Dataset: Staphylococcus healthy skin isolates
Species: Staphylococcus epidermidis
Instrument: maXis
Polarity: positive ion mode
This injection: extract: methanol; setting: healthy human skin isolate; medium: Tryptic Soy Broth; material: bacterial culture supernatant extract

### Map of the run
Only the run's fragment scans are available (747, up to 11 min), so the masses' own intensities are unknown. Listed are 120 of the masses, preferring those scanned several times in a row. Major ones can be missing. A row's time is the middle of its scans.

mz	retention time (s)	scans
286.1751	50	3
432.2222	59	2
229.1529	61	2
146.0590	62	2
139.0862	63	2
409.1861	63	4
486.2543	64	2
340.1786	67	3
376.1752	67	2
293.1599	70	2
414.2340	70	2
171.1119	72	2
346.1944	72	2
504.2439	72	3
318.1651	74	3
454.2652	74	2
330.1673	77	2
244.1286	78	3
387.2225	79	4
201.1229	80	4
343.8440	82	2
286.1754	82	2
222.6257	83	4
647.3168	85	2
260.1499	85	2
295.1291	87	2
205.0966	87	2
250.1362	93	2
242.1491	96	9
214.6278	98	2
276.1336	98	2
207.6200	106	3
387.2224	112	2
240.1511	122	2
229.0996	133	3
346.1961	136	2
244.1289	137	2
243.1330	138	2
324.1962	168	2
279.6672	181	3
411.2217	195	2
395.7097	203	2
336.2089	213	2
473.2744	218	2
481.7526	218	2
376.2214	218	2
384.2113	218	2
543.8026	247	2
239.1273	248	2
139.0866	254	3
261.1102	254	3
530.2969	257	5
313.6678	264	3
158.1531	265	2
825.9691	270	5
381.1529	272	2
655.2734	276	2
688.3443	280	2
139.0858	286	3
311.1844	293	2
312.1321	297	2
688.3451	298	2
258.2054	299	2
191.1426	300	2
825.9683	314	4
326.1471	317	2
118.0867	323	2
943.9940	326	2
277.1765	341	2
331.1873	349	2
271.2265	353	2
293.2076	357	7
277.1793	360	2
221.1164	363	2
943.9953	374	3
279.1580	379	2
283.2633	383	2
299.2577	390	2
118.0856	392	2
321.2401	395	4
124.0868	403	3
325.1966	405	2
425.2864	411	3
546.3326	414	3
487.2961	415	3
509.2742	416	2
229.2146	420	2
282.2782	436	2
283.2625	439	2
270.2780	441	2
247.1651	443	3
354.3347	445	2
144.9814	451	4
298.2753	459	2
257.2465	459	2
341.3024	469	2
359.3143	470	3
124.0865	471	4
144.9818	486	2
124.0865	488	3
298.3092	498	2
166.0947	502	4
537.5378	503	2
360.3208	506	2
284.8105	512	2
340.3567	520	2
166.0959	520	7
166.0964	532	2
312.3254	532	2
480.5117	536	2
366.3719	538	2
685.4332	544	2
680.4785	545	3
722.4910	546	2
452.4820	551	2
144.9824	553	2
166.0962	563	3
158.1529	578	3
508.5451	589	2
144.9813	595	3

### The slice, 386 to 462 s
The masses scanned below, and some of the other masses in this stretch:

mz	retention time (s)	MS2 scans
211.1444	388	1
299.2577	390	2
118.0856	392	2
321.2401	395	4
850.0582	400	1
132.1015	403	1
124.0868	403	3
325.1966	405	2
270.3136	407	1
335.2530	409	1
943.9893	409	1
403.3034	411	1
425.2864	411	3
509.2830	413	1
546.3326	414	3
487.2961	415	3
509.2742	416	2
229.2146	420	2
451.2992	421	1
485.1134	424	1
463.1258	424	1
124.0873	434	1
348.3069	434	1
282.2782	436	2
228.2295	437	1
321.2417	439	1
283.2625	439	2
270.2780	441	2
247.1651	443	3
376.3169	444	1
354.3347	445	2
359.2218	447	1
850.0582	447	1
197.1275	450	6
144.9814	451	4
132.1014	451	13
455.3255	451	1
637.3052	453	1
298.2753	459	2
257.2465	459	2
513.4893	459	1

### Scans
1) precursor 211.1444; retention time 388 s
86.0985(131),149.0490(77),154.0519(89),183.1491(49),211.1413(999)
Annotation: Ion formula C11H19N2O2+; adduct and structure open. A better scan would help confirm this.

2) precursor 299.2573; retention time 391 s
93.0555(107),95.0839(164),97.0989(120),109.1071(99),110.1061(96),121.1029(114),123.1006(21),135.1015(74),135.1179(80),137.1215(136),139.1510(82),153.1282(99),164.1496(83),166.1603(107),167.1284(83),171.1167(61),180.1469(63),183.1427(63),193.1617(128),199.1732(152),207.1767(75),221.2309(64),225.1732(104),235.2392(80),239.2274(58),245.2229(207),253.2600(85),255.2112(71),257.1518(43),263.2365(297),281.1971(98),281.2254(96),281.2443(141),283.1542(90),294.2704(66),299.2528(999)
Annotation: Losses from the precursor: 2 H2O to 263.2365.

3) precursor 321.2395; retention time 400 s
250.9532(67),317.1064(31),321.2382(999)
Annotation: Best ion formula, uncertain: C20H33O3+. A better scan would help confirm this.

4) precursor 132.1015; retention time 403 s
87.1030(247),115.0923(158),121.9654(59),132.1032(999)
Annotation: Best ion formula, uncertain: C6H14NO2+.

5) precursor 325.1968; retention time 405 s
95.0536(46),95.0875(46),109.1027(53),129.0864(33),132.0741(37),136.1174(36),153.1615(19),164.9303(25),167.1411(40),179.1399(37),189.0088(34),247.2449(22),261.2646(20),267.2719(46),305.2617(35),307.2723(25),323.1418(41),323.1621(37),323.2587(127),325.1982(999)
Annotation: Ion formula C16H30NaO5+; adduct and structure open. Another ion of the same compound would help confirm this.

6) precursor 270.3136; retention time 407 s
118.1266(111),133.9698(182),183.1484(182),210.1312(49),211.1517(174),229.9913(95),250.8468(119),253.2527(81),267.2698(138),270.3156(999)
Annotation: Best ion formula, uncertain: C18H40N+. A better scan would help confirm this.

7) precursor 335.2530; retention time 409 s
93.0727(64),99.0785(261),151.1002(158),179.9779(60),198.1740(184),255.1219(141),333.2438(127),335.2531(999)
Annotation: Best ion formula, uncertain: C19H36NaO3+. Another ion of the same compound would help confirm this.

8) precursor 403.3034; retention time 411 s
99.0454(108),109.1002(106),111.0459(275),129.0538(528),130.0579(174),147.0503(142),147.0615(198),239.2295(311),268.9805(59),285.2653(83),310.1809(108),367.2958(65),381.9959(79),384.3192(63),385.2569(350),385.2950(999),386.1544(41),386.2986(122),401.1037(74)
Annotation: Best ion formula, uncertain: C22H43O6+. Likely class: Fatty Acyls.
Possible structures for C22H42O6 [M+H]+ (probability): Span 40, CCCCCCCCCCCCCCCC(=O)OCC(O)C1OCC(O)C1O (10%); CCCCCCCCCCCC(=O)OC(CO)C1OCC(O)C1OCCCC (4%); bis(2-ethyl-5-hydroxyhexyl) hexanedioate, CCC(CCC(C)O)COC(=O)CCCCC(=O)OCC(CC)CCC(C)O (4%); other (82%)
Peak assignments: 99.0454 C5H7O2+; 109.1002 C8H13+; 129.0538 C6H9O3+; 385.2950 C22H41O5+ (loss of H2O)

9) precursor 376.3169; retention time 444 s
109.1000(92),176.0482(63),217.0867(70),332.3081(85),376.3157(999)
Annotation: Likely formula C22H43NO2 ([M+Na]+, ion C22H43NNaO2+). Another ion of the same compound would help confirm this.

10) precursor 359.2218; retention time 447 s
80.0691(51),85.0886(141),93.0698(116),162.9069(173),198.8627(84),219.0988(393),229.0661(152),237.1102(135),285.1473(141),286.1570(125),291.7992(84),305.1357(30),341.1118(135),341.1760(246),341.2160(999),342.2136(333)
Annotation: Likely formula C22H30O4 ([M+H]+, ion C22H31O4+).

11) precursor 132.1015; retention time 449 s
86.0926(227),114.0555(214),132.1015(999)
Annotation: Ion formula C6H14NO2+; adduct and structure open. A better scan would help confirm this.

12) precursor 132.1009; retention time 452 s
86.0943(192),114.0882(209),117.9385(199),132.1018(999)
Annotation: Best ion formula, uncertain: C6H14NO2+.

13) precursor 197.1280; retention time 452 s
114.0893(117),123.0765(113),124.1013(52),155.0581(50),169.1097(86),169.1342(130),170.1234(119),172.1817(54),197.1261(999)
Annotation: Best ion formula, uncertain: C10H17N2O2+.

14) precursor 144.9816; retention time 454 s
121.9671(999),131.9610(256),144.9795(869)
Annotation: Likely inorganic or metal-containing ion.

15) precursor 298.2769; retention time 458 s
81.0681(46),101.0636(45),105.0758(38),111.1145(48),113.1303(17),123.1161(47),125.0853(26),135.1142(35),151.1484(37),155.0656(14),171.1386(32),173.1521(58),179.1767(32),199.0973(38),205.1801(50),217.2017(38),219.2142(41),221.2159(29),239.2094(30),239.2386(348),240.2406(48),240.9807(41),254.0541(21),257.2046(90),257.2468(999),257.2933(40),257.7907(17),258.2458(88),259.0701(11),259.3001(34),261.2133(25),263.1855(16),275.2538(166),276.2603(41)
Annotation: Best ion formula, uncertain: C18H36NO2+. A better scan would help confirm this.
Peak assignments: 81.0681 C6H9+; 123.1161 C9H15+; 173.1521 C10H21O2+; 239.2386 C16H31O+ (loss of C2H5NO); 257.2468 C16H33O2+ (loss of C2H3N)

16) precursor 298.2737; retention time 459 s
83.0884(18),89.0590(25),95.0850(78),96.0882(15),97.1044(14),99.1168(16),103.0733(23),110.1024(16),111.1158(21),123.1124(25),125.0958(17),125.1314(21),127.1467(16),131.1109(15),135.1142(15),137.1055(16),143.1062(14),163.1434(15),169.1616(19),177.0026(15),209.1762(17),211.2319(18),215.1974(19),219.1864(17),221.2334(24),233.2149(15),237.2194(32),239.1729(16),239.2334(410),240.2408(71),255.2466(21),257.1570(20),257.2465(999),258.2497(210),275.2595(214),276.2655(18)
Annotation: Best ion formula, uncertain: C18H36NO2+. A better scan would help confirm this.
Peak assignments: 95.0850 C7H11+; 257.2465 C16H33O2+ (loss of C2H3N)

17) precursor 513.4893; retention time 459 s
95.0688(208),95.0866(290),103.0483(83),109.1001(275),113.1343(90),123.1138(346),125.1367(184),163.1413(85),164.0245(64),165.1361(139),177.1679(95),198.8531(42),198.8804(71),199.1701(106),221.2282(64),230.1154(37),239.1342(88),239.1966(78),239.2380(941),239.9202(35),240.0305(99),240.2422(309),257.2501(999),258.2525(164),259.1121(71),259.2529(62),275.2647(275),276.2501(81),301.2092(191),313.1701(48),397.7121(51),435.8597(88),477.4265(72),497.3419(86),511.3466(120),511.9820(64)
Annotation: Best ion formula, uncertain: C32H65O4+. A better scan would help confirm this.
Peak assignments: 95.0866 C7H11+; 109.1001 C8H13+; 199.1701 C12H23O2+; 221.2282 C16H29+; 239.2380 C16H31O+; 257.2501 C16H33O2+

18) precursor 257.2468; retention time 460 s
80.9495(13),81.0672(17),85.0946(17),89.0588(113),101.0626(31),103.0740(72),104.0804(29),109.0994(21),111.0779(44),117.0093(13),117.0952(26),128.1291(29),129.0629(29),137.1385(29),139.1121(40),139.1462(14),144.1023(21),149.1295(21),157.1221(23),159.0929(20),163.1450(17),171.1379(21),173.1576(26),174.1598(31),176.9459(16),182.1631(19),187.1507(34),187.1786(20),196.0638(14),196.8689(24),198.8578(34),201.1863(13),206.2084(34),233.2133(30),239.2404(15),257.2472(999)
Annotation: Best ion formula, uncertain: C16H33O2+.

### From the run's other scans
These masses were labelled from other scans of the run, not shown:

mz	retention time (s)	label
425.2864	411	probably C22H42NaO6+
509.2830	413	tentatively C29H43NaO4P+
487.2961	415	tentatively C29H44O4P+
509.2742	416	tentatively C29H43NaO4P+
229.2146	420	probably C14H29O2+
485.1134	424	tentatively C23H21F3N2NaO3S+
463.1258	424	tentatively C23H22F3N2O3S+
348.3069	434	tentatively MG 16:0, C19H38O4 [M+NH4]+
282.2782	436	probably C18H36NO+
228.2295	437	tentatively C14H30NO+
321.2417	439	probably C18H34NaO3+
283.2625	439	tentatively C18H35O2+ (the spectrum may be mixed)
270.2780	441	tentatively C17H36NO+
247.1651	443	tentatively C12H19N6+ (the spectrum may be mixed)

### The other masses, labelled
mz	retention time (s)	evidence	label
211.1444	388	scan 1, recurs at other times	probably C11H19N2O2+ (perhaps background, or a peak's tail)
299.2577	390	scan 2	not assigned
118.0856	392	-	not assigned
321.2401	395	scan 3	tentatively C20H33O3+
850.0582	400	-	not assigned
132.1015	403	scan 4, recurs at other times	tentatively C6H14NO2+ (perhaps background, or a peak's tail)
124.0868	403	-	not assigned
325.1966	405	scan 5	probably C16H30NaO5+
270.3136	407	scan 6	tentatively C18H40N+
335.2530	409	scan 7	tentatively C19H36NaO3+
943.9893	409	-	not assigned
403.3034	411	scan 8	tentatively C22H43O6+
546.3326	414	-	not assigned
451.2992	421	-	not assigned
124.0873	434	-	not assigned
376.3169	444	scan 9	probably C22H43NO2 [M+Na]+
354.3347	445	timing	probably [M+H]+ of the molecule that gives 376.3169 (C22H43NO2)
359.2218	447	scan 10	probably C22H30O4 [M+H]+
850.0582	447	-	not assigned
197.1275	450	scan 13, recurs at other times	tentatively C10H17N2O2+ (perhaps background, or a peak's tail)
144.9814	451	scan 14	probably an inorganic or metal-containing ion
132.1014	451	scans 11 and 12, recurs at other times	probably C6H14NO2+ (perhaps background, or a peak's tail)
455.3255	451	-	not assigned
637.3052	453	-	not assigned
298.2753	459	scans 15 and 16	tentatively C18H36NO2+
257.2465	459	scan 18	tentatively C16H33O2+
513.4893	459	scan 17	tentatively C32H65O4+

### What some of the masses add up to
- At 444 s, 2 masses probably come from one molecule, C22H43NO2: 376.3169 [M+Na]+ and 354.3347 [M+H]+.